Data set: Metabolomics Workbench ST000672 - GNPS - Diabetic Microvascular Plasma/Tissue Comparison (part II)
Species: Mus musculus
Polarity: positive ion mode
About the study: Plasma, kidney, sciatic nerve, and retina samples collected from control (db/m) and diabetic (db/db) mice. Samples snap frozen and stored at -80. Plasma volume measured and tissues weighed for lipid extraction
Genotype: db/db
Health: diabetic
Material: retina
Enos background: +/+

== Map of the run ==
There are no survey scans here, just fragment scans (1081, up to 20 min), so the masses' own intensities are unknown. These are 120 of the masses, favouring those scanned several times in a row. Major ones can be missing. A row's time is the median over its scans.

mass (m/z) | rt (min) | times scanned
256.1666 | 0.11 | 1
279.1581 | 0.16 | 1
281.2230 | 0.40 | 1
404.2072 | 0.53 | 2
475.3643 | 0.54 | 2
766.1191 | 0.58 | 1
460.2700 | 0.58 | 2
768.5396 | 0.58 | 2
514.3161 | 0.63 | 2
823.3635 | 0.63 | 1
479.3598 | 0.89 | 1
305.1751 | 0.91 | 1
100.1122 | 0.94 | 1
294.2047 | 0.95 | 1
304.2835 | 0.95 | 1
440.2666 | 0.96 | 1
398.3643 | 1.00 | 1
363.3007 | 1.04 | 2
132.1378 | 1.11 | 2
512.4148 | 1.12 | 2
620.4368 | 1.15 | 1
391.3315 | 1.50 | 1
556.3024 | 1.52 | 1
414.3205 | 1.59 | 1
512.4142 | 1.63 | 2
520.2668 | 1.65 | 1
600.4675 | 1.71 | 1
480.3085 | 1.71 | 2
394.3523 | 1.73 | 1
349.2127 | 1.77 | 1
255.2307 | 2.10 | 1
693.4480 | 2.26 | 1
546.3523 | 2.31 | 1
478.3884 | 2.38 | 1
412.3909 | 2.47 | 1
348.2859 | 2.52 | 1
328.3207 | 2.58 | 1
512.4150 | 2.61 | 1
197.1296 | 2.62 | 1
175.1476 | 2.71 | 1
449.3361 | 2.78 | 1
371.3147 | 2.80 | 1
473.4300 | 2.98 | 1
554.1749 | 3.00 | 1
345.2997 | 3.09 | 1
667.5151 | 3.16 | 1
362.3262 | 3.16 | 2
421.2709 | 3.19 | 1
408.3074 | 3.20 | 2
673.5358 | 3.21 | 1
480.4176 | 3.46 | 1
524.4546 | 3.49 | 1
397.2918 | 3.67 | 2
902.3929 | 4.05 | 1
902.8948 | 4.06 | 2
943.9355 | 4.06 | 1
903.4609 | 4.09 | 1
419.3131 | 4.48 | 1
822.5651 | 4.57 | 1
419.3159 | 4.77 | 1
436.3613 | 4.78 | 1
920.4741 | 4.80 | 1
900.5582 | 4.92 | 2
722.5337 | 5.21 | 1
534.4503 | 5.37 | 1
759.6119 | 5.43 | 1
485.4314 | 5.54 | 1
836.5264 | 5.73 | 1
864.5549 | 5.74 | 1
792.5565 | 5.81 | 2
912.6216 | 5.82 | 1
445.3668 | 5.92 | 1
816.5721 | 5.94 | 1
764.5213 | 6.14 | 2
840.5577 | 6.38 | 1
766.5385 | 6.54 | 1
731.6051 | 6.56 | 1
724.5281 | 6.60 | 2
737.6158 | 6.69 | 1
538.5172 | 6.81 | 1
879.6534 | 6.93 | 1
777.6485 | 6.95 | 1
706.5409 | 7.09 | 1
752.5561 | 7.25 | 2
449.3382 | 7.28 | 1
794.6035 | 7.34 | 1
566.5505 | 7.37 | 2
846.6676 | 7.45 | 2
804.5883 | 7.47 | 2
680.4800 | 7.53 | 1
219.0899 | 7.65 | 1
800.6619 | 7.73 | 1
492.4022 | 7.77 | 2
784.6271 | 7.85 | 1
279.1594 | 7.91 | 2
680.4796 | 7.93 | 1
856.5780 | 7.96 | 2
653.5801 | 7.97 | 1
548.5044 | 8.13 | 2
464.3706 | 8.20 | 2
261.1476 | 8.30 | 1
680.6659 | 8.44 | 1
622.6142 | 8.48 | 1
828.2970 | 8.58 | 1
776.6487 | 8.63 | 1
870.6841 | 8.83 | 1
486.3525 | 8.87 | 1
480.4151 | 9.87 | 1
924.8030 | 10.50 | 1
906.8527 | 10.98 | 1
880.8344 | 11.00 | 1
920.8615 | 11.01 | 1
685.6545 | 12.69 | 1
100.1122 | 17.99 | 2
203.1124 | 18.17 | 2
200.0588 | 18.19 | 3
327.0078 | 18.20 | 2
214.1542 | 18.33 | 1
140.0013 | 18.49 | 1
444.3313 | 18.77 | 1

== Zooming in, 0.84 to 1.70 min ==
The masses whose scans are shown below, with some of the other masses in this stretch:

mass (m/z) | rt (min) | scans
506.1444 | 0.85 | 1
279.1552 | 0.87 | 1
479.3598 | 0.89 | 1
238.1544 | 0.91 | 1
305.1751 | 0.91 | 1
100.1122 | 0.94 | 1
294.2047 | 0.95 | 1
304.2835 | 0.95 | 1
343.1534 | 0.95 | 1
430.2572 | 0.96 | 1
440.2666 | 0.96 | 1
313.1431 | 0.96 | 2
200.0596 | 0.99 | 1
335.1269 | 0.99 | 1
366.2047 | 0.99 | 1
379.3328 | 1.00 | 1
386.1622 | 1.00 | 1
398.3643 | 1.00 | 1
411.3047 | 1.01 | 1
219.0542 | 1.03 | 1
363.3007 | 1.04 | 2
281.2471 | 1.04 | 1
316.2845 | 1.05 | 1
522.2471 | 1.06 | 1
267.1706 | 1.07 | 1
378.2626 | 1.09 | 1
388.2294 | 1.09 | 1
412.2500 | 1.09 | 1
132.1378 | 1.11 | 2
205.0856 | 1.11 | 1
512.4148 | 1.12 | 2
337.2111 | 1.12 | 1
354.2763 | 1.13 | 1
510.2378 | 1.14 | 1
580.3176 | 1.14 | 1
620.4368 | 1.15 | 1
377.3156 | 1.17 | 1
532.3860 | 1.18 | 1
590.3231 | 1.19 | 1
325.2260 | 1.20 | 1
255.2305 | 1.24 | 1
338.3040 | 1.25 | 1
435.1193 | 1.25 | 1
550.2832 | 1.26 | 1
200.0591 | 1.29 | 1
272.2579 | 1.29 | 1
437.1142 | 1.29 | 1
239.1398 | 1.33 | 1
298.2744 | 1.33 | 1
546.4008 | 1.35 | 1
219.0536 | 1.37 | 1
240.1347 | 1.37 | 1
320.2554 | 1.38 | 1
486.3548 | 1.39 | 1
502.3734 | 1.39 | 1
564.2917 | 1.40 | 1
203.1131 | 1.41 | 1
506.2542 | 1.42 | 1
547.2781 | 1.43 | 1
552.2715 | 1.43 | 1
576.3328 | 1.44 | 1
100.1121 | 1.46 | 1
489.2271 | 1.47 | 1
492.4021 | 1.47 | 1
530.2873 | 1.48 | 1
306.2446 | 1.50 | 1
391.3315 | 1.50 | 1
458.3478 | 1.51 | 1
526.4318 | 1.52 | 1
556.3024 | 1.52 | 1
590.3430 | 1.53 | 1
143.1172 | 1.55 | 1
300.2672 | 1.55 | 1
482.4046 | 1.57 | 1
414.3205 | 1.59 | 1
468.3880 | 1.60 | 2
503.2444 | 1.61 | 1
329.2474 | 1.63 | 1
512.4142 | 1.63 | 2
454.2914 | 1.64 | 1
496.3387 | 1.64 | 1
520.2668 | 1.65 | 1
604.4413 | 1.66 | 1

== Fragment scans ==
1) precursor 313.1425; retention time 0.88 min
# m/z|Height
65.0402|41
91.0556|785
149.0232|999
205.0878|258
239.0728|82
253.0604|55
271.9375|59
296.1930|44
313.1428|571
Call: Composition C19H21O4+; not identified further. This scan alone may not settle the call.

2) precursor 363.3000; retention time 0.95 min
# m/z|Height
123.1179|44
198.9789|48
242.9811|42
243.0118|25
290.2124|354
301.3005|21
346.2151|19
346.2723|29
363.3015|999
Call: Likely formula C22H38N2O2 ([M+H]+, ion C22H39N2O2+). This scan alone may not settle the call.
Peak assignments:
  363.3015 C22H39N2O2+ precursor
  346.2723 C22H36NO2+ (NH3 lost)
  290.2124 C18H28NO2+ (C4H11N lost)

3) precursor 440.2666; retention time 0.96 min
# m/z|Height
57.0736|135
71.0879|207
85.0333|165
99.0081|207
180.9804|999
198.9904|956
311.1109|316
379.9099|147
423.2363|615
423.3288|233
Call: Tentative composition C20H42NO7S+. Class: Fatty Acyls. This scan alone may not settle the call.
Possible structures for C20H38O7S [M+NH4]+ (probability):
  Docusate, CCCCC(CC)COC(=O)CC(C(=O)OCC(CC)CCCC)S(=O)(=O)O (28%)
  1,4-dioctoxy-1,4-dioxobutane-2-sulfonic acid, CCCCCCCCOC(=O)CC(C(=O)OCCCCCCCC)S(=O)(=O)O (5%)
  1,4-bis(2-methylheptoxy)-1,4-dioxobutane-2-sulfonic acid, CCCCCC(C)COC(=O)CC(C(=O)OCC(C)CCCCC)S(=O)(=O)O (4%)
  CCCCCC(CC)OC(=O)CC(C(=O)OCC(CC)CCCC)S(=O)(=O)O (3%)
  CCCCC(CC)COC(=O)C(CC(=O)OC(CCC)CCCC)S(=O)(=O)O (3%)
  none of these (57%)
Peak assignments:
  198.9904 C4H7O7S+
  180.9804 C4H5O6S+
  99.0081 C4H3O3+

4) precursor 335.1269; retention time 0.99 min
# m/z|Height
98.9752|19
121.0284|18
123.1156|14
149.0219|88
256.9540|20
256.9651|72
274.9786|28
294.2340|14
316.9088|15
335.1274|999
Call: Tentative composition C19H20NaO4+. This ion alone may not settle the call.

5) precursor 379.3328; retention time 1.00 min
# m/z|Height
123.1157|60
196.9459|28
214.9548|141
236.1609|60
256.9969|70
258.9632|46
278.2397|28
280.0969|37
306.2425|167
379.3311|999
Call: No annotation.

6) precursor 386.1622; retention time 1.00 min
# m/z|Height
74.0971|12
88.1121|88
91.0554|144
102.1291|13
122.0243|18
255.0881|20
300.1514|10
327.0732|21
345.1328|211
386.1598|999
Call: Composition C22H20N5O2+; not identified further.

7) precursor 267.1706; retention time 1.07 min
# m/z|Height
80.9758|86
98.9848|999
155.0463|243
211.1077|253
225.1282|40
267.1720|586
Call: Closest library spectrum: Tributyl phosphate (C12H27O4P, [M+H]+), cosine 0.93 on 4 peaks; too weak to name it. Formula candidates: C12H28O4P+ 0.12. Precursor loses C4H8 to 211.1077.

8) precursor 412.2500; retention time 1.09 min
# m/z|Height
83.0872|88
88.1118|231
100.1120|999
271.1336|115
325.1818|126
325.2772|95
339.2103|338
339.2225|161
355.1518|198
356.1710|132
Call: Low-mass fragments fit 100.1120 C6H14N+, 88.1118 C5H14N+.

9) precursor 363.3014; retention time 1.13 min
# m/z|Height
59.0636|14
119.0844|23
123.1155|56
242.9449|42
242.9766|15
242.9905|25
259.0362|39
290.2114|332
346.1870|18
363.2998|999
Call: Likely formula C22H38N2O2 ([M+H]+, ion C22H39N2O2+). This scan alone may not settle the call.
Peak assignments:
  363.2998 C22H39N2O2+ precursor
  290.2114 C18H28NO2+ (C4H11N lost)

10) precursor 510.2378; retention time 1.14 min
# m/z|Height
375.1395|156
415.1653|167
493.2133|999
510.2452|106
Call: Precursor loses NH3 to 493.2133.

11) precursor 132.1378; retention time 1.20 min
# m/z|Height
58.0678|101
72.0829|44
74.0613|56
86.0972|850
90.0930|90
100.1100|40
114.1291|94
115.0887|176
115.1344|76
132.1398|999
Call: Formula candidates: C7H18NO+ 0.26. Precursor loses C2H6O to 86.0972. Low-mass fragments fit 86.0972 C5H12N+. Possible markers: 86.0972 (leucine or isoleucine immonium).

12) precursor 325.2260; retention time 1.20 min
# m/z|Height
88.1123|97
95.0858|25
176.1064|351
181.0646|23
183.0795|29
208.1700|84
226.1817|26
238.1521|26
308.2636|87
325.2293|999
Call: Formula candidates: C21H29N2O+ 0.22. Low-mass fragments fit 95.0858 C7H11+, 88.1123 C5H14N+.

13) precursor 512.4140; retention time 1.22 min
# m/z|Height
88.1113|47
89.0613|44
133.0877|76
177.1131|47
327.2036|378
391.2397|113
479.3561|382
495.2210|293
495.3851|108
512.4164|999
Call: Tentative composition C26H58NO8+. This scan alone may not settle the call.

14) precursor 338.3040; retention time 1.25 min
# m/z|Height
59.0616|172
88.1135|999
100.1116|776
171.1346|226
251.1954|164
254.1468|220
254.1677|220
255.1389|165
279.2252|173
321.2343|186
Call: Low-mass fragments fit 100.1116 C6H14N+.

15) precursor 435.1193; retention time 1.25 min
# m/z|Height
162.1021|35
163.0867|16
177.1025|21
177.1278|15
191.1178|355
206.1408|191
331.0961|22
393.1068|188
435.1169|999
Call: Likely CCN(CC)c1ccc(N=Nc2c(Cl)cc([N+](=O)[O-])cc2[N+](=O)[O-])c(NC(C)=O)c1 (C18H19ClN6O5, [M+H]+). Class: Benzene and substituted derivatives.
Possible structures for C18H19ClN6O5 [M+H]+ (probability):
  CCN(CC)c1ccc(N=Nc2c(Cl)cc([N+](=O)[O-])cc2[N+](=O)[O-])c(NC(C)=O)c1 (77%)
  none of these (23%)
Peak assignments:
  435.1169 C18H20ClN6O5+ precursor
  393.1068 C16H18ClN6O4+ (C2H2O lost)
  331.0961 C16H16ClN4O2+
  206.1408 C10H16N5+
  191.1178 C11H15N2O+
  177.1278 C12H17O+
  177.1025 C10H13N2O+
  163.0867 C9H11N2O+
  162.1021 C9H12N3+

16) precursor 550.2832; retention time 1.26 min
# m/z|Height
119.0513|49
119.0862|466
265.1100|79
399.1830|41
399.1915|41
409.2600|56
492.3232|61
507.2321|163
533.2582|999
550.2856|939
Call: Precursor loses NH3 to 533.2582. Low-mass fragments fit 119.0862 C9H11+.

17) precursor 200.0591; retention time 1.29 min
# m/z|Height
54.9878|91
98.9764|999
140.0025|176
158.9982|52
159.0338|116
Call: Likely calcium adduct ion: CaC7H14NO3+.

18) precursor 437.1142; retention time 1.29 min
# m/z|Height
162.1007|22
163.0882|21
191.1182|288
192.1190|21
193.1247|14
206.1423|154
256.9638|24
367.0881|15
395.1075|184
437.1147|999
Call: Tentative composition C18H20ClN6O5+. What was isolated is the M+2 isotope of that ion.

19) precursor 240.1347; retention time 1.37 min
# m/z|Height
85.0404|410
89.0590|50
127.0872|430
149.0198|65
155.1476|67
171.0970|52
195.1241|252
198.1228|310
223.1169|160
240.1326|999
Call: Tentative composition C11H18N3O3+.
Peak assignments:
  240.1326 C11H18N3O3+ precursor
  198.1228 C9H16N3O2+ (C2H2O lost)
  127.0872 C6H11N2O+
  85.0404 C3H5N2O+

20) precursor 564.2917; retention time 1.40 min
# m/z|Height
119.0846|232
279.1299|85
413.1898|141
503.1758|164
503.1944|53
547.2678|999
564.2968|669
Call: Formula candidates: C28H42N3O9+ 0.49. Precursor loses NH3 to 547.2678. Low-mass fragments fit 119.0846 C9H11+.

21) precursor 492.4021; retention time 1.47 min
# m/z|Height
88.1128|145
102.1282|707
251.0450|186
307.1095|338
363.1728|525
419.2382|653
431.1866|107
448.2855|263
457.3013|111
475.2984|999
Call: Low-mass fragments fit 102.1282 C6H16N+, 88.1128 C5H14N+.

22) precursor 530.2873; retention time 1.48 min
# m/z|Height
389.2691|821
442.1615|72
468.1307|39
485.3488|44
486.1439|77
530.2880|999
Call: Tentative composition C26H45NO8P+. This scan alone may not settle the call.
Peak assignments:
  530.2880 C26H45NO8P+ precursor
  389.2691 C24H37O4+

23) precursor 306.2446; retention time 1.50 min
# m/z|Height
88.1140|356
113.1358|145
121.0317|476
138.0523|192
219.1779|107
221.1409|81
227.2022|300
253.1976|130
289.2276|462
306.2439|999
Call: Unassigned.

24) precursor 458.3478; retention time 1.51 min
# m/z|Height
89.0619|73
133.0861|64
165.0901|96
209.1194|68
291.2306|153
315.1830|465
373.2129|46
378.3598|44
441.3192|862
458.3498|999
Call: Tentative composition C25H48NO6+. The call may need more than this one scan.
Possible structures for C25H44O6 [M+NH4]+ (probability):
  CCCCCCCCCc1ccc(OCCOCCOCCOCCOCCO)cc1 (15%)
  none of these (85%)
Peak assignments:
  458.3498 C25H48NO6+ precursor
  441.3192 C25H45O6+ (NH3 lost)
  165.0901 C10H13O2+

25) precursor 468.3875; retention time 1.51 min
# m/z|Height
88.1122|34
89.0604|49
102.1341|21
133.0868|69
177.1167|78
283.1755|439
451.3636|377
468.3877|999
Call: Likely formula C24H50O7 ([M+NH4]+, ion C24H54NO7+). Class: Organooxygen compounds. This scan alone may not settle the call.
Possible structures for C24H50O7 [M+NH4]+ (probability):
  Hexaethylene glycol monododecyl ether, CCCCCCCCCCCCOCCOCCOCCOCCOCCOCCO (36%)
  CCCCCCCCCCC(C)OCCOCCOCCOCCOCCOCCO (in silico) (3%)
  CCCCCCCC(CCCC)OCCOCCOCCOCCOCCOCCO (3%)
  none of these (58%)
Peak assignments:
  468.3877 C24H54NO7+ precursor
  451.3636 C24H51O7+ (NH3 lost)
  283.1755 C12H27O7+

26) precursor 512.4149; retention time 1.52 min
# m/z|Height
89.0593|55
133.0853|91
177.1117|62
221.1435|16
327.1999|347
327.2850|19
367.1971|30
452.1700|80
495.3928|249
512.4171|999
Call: Tentative composition C26H58NO8+. The call may need more than this one scan.
Possible structures for C26H54O8 [M+NH4]+ (probability):
  Dodecylheptaglycol, CCCCCCCCCCCCOCCOCCOCCOCCOCCOCCOCCO (39%)
  none of these (61%)
Peak assignments:
  512.4171 C26H58NO8+ precursor
  327.1999 C14H31O8+
  177.1117 C8H17O4+
  133.0853 C6H13O3+
  89.0593 C4H9O2+

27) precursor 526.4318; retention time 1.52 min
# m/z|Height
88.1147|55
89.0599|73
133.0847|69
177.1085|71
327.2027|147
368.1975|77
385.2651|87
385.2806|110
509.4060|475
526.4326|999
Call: Tentative composition C27H60NO8+. The call may need more than this one scan.
Peak assignments:
  526.4326 C27H60NO8+ precursor
  509.4060 C27H57O8+ (NH3 lost)
  327.2027 C14H31O8+

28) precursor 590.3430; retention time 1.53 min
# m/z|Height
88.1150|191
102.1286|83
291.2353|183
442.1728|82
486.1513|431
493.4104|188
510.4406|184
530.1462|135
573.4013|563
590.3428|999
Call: Low-mass fragments fit 102.1286 C6H16N+.

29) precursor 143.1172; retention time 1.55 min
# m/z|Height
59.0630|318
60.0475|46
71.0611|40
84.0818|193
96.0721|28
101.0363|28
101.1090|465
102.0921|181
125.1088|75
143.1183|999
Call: Tentative composition C7H15N2O+. The call may need more than this one scan.

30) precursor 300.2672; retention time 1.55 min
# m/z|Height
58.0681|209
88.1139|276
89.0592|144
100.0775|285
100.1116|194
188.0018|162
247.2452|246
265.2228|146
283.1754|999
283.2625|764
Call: Low-mass fragments fit 100.1116 C6H14N+, 89.0592 C4H9O2+.

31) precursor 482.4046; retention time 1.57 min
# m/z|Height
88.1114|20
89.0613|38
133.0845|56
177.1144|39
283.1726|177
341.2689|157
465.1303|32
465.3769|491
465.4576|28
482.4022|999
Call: Tentative composition C25H56NO7+. The call may need more than this one scan.
Possible structures for C25H52O7 [M+NH4]+ (probability):
  CCCCCCCCCCCCCOCCOCCOCCOCCOCCOCCO (11%)
  CCCCCCCCCCCC(C)OCCOCCOCCOCCOCCOCCO (in silico) (4%)
  none of these (85%)
Peak assignments:
  482.4022 C25H56NO7+ precursor
  465.3769 C25H53O7+ (NH3 lost)

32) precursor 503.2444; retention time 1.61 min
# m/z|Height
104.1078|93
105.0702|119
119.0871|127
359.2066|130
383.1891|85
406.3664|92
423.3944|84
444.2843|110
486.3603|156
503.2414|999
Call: Low-mass fragments fit 105.0702 C8H9+, 104.1078 C5H14NO+. Possible markers: 104.1078 (choline).

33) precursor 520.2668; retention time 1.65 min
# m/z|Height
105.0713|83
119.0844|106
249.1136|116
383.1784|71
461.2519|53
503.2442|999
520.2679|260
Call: Unknown.

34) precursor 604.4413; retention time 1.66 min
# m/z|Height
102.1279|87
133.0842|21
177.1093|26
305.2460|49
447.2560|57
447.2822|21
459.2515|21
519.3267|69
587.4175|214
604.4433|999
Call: Precursor loses NH3 to 587.4175. Low-mass fragments fit 102.1279 C6H16N+.

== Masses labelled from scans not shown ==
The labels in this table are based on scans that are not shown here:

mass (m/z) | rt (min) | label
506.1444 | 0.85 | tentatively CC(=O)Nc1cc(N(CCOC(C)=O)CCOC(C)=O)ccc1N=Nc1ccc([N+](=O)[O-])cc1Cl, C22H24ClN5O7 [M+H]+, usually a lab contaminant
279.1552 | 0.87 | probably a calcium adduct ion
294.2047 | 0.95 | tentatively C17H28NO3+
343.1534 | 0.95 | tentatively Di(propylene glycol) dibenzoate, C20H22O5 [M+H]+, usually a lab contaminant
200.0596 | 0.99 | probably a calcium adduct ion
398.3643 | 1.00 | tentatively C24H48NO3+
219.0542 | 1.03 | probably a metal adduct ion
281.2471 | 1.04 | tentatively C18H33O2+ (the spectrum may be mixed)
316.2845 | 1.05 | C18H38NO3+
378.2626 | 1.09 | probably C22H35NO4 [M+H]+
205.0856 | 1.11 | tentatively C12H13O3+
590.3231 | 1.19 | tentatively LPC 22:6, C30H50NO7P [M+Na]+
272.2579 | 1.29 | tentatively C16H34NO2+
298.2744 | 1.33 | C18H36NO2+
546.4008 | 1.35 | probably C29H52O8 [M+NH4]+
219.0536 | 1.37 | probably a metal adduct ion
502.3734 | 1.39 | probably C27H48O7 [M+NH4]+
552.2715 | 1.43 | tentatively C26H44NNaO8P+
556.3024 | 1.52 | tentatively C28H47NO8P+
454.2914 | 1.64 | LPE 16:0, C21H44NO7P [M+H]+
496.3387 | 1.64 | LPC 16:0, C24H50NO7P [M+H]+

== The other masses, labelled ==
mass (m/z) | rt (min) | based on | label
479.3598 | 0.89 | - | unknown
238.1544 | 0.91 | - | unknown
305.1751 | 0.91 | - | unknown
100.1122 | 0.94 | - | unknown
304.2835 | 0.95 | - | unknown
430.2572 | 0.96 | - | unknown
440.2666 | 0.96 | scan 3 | tentatively C20H42NO7S+
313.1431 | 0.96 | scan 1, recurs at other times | probably C19H21O4+ (perhaps background, or a peak's tail)
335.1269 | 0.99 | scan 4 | tentatively C19H20NaO4+
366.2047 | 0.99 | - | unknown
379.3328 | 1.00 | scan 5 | unknown
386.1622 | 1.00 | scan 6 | probably C22H20N5O2+
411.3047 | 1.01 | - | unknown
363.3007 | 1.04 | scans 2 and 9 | probably C22H38N2O2 [M+H]+
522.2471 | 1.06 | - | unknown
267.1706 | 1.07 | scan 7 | unknown
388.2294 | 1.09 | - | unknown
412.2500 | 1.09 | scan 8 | unknown
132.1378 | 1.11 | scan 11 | unknown
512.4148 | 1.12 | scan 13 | tentatively C26H58NO8+
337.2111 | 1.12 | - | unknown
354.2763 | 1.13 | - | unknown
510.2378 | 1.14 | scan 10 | unknown
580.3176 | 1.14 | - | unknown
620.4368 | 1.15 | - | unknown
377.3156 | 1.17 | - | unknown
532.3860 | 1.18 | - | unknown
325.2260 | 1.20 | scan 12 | unknown
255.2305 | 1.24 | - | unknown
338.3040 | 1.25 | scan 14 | unknown
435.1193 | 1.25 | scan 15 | likely CCN(CC)c1ccc(N=Nc2c(Cl)cc([N+](=O)[O-])cc2[N+](=O)[O-])c(NC(C)=O)c1, C18H19ClN6O5 [M+H]+, usually a lab contaminant
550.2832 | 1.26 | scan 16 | unknown
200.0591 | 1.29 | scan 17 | probably a calcium adduct ion
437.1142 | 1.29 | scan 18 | perhaps an isotope peak of C18H20ClN6O5+
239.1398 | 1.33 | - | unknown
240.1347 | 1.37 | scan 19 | tentatively C11H18N3O3+
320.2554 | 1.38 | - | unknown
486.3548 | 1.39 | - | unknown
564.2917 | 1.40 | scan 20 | unknown
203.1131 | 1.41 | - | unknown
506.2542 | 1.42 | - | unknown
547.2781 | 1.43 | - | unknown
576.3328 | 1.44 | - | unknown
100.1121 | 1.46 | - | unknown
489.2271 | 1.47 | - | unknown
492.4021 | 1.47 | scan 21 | unknown
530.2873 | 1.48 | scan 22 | tentatively C26H45NO8P+
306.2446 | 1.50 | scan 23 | unknown
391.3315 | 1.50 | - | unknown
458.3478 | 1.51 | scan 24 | tentatively C25H48NO6+
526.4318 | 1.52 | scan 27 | tentatively C27H60NO8+
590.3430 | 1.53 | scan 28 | unknown
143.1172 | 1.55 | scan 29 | tentatively C7H15N2O+
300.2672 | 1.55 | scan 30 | unknown
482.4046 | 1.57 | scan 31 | tentatively C25H56NO7+
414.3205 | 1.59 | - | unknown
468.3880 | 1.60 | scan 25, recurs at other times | probably C24H50O7 [M+NH4]+ (perhaps background, or a peak's tail)
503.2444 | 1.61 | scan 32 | unknown
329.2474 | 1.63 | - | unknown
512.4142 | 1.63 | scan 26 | tentatively C26H58NO8+
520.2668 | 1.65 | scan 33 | unknown
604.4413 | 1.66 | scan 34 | unknown